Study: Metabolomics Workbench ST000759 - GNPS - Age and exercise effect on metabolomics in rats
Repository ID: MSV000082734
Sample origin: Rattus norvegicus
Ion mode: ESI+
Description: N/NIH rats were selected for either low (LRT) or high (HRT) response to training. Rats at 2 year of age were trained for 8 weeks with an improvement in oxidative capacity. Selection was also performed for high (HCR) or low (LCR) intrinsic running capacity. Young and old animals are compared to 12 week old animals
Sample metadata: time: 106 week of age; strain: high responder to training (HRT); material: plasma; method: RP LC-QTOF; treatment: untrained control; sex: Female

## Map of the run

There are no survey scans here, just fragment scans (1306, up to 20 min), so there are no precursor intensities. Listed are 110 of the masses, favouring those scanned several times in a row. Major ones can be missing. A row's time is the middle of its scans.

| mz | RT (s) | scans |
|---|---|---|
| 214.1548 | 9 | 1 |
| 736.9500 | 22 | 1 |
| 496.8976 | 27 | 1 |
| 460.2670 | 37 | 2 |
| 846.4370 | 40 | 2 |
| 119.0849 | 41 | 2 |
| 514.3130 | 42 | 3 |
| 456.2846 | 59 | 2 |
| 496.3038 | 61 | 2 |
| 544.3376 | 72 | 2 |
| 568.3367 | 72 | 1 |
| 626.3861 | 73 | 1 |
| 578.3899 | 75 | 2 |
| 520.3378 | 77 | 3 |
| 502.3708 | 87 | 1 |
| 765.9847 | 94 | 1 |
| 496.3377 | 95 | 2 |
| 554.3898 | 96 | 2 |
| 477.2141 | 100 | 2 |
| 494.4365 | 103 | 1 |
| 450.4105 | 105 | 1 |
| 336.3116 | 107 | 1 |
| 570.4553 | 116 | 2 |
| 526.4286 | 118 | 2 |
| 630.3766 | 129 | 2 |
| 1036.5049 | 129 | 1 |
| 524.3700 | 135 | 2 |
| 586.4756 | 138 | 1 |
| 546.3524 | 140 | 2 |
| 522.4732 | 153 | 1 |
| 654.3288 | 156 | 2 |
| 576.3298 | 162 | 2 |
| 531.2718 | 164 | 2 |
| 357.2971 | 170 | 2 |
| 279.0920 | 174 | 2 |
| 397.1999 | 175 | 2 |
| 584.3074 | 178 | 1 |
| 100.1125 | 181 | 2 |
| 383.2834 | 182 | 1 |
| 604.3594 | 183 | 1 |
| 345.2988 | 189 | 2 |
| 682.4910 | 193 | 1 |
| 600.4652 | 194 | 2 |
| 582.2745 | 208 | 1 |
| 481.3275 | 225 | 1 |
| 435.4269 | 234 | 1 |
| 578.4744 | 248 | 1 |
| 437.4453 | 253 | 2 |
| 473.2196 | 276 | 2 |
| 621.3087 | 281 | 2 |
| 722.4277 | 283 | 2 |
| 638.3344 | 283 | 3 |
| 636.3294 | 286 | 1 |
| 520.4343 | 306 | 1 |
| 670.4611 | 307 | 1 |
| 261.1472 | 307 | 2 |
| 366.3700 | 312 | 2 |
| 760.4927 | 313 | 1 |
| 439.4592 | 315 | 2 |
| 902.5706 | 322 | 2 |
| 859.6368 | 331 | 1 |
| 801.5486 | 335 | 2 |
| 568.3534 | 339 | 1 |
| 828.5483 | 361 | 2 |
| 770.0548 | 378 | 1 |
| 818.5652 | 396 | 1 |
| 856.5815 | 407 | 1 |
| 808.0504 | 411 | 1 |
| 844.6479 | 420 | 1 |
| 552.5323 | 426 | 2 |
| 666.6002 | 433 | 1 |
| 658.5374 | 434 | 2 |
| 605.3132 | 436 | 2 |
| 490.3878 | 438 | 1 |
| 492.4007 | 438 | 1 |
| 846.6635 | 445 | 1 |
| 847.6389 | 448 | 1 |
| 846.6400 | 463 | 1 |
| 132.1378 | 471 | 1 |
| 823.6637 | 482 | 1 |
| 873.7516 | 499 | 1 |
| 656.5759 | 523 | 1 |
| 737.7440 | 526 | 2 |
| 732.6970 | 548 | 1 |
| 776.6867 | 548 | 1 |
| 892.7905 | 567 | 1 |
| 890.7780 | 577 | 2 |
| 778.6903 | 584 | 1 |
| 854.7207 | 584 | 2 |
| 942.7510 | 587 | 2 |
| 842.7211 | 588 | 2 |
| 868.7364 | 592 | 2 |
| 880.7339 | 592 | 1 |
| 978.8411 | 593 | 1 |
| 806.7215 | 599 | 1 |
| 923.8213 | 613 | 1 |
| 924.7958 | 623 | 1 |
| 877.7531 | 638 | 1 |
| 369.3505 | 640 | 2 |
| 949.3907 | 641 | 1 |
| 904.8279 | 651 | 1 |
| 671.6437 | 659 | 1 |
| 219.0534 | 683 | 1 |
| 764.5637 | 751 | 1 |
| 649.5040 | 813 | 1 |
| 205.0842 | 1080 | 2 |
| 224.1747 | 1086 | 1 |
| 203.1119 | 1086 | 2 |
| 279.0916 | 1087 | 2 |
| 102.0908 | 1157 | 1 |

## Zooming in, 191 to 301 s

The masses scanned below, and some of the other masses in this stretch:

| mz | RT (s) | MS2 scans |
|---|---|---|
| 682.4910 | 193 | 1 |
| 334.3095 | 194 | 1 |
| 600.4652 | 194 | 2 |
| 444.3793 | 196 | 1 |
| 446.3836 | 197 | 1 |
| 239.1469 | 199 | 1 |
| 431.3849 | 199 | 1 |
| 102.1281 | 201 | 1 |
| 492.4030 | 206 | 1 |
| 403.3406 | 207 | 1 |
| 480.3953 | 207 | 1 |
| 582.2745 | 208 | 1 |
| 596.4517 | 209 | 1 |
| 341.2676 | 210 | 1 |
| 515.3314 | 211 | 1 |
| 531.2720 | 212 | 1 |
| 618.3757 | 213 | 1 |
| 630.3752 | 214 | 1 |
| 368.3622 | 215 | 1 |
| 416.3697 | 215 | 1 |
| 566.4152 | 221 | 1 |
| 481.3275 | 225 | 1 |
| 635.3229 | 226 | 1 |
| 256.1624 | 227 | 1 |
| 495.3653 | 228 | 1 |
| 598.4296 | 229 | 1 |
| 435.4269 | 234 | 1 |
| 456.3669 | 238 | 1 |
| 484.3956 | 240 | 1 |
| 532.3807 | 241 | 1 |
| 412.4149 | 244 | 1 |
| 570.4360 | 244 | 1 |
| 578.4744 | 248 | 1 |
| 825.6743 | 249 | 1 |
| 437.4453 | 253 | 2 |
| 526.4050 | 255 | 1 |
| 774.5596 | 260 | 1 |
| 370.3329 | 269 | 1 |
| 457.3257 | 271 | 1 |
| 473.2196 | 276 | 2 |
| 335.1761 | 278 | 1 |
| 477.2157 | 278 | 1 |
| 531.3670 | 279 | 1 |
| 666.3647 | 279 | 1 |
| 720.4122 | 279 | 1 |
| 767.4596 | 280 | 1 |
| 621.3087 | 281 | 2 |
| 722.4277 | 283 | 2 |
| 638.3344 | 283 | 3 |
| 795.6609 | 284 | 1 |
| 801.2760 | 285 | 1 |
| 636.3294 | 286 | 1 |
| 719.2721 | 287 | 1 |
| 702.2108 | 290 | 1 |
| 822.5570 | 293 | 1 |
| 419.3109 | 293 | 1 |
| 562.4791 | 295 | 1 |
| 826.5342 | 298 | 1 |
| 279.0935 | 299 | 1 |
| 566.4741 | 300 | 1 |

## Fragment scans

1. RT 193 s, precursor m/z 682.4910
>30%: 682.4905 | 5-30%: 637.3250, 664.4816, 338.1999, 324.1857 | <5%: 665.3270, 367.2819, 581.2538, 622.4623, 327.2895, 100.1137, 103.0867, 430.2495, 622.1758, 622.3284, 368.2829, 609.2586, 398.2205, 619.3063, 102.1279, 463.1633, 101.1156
Small ions: 103.0867 C4H11N2O+, 102.1279 C6H16N+.

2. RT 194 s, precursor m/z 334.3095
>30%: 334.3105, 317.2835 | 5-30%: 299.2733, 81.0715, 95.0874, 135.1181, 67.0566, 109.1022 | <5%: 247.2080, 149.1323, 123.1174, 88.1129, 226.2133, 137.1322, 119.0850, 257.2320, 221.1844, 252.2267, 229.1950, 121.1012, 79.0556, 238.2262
Composition C22H40NO+; not identified further.
Fragment ions:
- 88.1129 C5H14N+
- 109.1022 C8H13+
- 119.0850 C9H11+
- 123.1174 C9H15+
- 135.1181 C10H15+
- 137.1322 C10H17+
- 149.1323 C11H17+
- 299.2733 C22H35+
- 317.2835 C22H37O+
- 334.3105 C22H40NO+ (precursor)

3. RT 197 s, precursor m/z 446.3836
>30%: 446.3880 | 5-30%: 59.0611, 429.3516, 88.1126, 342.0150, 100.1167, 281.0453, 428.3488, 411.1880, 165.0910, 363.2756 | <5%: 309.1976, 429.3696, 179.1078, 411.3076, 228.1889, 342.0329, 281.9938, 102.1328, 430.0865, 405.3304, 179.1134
Small ions: 88.1126 C5H14N+, 59.0611 C2H7N2+.

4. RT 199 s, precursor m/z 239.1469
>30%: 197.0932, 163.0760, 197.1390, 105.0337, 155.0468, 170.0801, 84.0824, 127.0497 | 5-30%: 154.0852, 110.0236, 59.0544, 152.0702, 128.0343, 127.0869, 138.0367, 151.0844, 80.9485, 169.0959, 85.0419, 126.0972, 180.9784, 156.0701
Not annotated.

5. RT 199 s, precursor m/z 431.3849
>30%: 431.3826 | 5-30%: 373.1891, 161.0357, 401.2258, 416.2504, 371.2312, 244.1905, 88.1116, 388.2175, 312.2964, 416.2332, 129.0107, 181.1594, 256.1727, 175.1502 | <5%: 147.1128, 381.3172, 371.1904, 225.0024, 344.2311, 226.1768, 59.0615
Small ions: 147.1128 C6H15N2O2+, 88.1116 C5H14N+, 59.0615 C2H7N2+.

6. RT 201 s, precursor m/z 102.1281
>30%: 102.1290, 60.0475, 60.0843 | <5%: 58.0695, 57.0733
Tentative composition C6H16N+.

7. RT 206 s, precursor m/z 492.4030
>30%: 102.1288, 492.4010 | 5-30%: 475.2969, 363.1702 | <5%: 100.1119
Small ions: 102.1288 C6H16N+. Candidate ion formulas, none certain: C30H54NO4+, score 0.59. If right, neutral C30H53NO4, [M+H]+.

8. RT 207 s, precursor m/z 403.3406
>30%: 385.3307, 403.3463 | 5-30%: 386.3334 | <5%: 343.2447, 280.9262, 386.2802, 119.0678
Candidate ion formulas, none certain: C23H47O5+, score 0.80. If right, neutral C23H46O5, [M+H]+.

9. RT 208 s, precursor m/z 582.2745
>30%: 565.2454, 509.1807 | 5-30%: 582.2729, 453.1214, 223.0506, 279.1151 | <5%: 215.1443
Tentative composition C29H46NO7P2+.

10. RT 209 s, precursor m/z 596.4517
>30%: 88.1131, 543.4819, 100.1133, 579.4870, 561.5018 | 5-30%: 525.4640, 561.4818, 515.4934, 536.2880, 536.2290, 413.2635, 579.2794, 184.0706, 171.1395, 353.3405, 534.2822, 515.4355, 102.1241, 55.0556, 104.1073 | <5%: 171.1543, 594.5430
Small ions: 104.1073 C5H14NO+, 100.1133 C6H14N+, 88.1131 C5H14N+.

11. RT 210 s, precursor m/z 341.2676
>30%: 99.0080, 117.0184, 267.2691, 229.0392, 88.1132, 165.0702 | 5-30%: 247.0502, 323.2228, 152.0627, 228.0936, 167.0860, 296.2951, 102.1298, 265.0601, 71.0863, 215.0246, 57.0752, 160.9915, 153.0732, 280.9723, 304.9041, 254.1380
Tentative composition C20H37O4+.

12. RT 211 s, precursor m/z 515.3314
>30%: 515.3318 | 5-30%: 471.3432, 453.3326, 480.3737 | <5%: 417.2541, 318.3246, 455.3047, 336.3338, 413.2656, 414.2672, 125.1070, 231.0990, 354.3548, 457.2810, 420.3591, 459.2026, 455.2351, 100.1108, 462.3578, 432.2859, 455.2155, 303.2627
Tentative composition C29H48NaO6+. This scan alone may not settle the call.
Fragment ions:
- 231.0990 C12H16NaO3+
- 413.2656 C24H38NaO4+
- 453.3326 C28H46NaO3+
- 471.3432 C28H48NaO4+
- 515.3318 C29H48NaO6+ (precursor)

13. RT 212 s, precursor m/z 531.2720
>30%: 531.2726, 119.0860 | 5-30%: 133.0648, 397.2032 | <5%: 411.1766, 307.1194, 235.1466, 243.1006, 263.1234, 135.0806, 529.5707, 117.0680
Tentative composition C33H39O6+. This ion alone may not settle the call.
Fragment ions:
- 119.0860 C9H11+
- 133.0648 C9H9O+
- 135.0806 C9H11O+
- 243.1006 C15H15O3+
- 307.1194 C16H19O6+
- 397.2032 C24H29O5+
- 531.2726 C33H39O6+ (precursor)

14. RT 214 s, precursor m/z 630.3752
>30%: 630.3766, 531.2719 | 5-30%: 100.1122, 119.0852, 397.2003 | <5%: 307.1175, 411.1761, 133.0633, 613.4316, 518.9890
Candidate ion formulas, none certain: C32H57NO9P+, score 0.56. Under C32H57NO9P+: fragments: 531.2719 C26H44O9P+, 397.2003 C17H34O8P+, 119.0852 C9H11+, 100.1122 C6H14N+.

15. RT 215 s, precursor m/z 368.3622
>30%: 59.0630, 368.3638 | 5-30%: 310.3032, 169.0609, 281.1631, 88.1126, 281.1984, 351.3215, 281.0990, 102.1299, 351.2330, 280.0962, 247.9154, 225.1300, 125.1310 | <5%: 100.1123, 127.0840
Small ions: 88.1126 C5H14N+.

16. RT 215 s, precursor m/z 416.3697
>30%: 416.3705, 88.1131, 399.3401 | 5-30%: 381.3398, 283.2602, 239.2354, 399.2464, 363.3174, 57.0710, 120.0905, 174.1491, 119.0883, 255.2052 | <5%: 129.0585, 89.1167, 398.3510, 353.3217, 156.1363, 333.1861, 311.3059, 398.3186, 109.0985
Small ions: 88.1131 C5H14N+, 57.0710 C4H9+.

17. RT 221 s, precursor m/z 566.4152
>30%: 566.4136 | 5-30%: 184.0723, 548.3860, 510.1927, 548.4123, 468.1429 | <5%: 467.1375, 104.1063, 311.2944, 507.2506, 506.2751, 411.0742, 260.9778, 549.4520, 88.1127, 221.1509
[M+H]+ of LPC 21:0, C29H60NO7P (rule-based lipid annotation).
Fragment ions:
- 88.1127 C5H14N+
- 104.1063 C5H14NO+
- 311.2944 C20H39O2+
- 566.4136 C29H61NO7P+ (precursor)

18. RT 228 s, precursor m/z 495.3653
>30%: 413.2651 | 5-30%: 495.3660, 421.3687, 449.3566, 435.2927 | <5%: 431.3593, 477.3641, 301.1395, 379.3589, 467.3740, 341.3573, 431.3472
Composition C29H51O6+; not identified further. This ion alone may not settle the call. Much of the strong signal is not assigned to this ion.

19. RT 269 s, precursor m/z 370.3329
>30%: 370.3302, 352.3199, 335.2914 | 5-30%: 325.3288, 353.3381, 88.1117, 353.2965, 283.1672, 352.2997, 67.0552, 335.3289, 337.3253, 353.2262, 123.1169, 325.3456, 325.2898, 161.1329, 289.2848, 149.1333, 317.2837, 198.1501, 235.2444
Small ions: 161.1329 C12H17+, 149.1333 C11H17+, 123.1169 C9H15+, 88.1117 C5H14N+, 67.0552 C5H7+.

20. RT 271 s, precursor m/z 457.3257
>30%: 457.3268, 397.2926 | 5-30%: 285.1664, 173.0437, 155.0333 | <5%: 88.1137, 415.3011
Tentative composition C27H46NaO4+. This ion alone may not settle the call. Much of the strong signal is not assigned to this ion.

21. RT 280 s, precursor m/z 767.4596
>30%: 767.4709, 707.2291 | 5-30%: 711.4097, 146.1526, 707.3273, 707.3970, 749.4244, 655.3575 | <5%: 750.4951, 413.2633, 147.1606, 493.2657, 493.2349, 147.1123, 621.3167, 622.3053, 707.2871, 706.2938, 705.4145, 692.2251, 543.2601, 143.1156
Small ions: 147.1606 C6H19N4+, 147.1123 C6H15N2O2+.

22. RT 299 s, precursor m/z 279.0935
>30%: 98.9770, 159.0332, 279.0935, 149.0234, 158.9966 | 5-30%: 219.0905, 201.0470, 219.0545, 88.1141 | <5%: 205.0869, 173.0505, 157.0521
Likely metal adduct ion.

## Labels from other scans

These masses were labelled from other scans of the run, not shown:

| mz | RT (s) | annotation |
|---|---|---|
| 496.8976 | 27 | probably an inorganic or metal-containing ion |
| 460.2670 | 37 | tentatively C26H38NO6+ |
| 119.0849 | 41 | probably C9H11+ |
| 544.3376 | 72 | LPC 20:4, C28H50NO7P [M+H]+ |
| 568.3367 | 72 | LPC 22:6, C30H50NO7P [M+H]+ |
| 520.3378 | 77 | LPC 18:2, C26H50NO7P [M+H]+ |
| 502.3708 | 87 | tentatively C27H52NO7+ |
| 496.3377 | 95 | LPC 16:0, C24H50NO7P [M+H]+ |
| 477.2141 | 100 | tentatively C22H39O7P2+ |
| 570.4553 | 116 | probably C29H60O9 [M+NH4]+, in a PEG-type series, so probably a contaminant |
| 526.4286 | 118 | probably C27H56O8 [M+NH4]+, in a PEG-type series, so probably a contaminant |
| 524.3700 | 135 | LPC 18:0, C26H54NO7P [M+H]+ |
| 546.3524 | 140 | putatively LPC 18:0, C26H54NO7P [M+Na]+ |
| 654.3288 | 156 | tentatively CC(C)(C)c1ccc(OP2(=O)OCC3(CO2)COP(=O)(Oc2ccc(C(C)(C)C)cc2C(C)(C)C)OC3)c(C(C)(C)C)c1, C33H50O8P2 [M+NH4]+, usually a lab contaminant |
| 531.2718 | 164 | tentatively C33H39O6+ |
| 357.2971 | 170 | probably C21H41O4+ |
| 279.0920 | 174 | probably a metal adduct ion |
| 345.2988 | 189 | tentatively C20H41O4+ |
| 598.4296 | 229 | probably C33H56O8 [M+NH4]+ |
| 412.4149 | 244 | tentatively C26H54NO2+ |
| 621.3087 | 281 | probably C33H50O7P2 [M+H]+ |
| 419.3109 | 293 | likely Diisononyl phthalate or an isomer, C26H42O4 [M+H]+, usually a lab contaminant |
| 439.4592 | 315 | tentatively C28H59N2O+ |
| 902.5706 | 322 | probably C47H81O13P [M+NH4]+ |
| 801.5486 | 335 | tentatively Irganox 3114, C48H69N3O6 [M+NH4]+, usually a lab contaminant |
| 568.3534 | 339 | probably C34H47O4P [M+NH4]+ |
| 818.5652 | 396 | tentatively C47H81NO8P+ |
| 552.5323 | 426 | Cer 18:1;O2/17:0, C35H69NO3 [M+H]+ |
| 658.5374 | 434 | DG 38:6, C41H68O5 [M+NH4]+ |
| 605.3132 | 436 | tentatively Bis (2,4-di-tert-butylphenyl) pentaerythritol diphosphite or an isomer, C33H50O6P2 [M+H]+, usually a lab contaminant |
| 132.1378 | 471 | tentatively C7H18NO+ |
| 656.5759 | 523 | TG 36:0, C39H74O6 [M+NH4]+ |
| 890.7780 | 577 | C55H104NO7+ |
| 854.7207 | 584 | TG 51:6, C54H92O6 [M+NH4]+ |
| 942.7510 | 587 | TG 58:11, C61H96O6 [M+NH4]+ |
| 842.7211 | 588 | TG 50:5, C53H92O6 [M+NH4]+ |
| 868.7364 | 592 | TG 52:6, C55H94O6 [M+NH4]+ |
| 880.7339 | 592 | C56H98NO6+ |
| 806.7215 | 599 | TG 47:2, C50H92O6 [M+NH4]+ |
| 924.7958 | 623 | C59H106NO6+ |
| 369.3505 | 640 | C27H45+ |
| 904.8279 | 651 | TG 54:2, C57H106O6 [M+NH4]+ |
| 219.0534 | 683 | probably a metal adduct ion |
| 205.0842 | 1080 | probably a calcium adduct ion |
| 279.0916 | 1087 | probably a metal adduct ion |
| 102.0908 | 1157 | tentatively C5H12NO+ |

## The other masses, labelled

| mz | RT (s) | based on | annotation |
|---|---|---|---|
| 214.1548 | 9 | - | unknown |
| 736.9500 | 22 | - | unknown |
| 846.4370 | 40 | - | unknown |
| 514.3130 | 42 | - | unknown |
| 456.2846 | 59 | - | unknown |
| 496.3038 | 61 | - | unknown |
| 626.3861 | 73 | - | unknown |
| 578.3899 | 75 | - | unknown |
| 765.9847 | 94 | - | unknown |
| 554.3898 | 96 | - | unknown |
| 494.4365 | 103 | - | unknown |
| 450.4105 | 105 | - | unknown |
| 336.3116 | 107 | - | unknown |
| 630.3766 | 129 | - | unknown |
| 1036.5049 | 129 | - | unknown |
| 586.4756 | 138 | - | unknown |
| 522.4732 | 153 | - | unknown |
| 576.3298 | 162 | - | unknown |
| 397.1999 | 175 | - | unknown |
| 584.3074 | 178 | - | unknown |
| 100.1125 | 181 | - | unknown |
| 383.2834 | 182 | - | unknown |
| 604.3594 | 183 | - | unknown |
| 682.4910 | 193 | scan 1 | unknown |
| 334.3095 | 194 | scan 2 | C22H40NO+ |
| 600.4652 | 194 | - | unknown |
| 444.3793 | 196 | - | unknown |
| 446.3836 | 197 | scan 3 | unknown |
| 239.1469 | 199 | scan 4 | unknown |
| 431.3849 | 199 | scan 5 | unknown |
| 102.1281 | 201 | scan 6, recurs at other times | tentatively C6H16N+ (perhaps background, or a peak's tail) |
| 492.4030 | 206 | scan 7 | unknown |
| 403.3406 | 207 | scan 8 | unknown |
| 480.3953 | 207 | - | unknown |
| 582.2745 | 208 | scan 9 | tentatively C29H46NO7P2+ |
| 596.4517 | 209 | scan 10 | unknown |
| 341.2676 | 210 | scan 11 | tentatively C20H37O4+ |
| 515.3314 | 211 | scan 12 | tentatively C29H48NaO6+ |
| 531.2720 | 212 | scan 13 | tentatively C33H39O6+ |
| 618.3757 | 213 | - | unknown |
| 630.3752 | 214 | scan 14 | unknown |
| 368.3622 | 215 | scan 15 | unknown |
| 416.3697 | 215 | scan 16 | unknown |
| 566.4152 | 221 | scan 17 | LPC 21:0, C29H60NO7P [M+H]+ |
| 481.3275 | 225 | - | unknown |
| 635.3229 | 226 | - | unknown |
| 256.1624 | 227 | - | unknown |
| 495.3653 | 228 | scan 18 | probably C29H51O6+ (the spectrum may be mixed) |
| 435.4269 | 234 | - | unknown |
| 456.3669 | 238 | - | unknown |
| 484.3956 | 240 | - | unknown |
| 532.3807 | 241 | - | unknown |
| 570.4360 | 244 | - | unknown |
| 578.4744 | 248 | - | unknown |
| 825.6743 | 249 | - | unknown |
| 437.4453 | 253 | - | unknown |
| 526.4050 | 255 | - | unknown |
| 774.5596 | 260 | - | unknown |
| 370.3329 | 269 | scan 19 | unknown |
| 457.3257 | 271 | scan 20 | tentatively C27H46NaO4+ (the spectrum may be mixed) |
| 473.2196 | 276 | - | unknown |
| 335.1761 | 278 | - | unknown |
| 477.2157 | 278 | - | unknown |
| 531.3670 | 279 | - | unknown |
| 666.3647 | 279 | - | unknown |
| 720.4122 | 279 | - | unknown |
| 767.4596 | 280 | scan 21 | unknown |
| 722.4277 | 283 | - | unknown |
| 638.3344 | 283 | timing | probably [M+NH4]+ of the molecule that gives 621.3087 (C33H50O7P2) |
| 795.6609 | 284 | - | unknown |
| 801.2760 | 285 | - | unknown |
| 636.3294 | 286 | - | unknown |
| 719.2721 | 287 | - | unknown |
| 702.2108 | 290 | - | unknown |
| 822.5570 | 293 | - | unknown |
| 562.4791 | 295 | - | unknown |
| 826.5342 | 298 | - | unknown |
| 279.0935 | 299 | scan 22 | probably a metal adduct ion |
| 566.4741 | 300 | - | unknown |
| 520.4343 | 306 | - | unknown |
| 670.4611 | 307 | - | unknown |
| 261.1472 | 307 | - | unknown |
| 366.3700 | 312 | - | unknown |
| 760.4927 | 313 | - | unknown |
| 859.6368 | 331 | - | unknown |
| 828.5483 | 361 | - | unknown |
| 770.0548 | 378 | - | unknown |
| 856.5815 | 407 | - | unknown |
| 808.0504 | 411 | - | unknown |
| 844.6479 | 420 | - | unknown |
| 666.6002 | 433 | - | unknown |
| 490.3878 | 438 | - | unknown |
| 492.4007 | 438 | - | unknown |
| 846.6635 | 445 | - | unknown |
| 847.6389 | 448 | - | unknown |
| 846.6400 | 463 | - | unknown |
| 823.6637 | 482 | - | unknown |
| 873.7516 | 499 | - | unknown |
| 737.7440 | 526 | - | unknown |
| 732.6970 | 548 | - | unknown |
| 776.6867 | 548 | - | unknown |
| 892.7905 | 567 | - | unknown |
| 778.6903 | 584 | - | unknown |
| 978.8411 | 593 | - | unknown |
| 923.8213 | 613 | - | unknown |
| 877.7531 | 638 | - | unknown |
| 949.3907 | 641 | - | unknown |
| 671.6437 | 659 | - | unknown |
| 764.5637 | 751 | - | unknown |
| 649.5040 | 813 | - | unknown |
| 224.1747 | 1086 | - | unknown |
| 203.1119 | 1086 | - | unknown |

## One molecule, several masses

- At 281 s, 2 masses probably come from one molecule, C33H50O7P2: 621.3087 [M+H]+ and 638.3344 [M+NH4]+.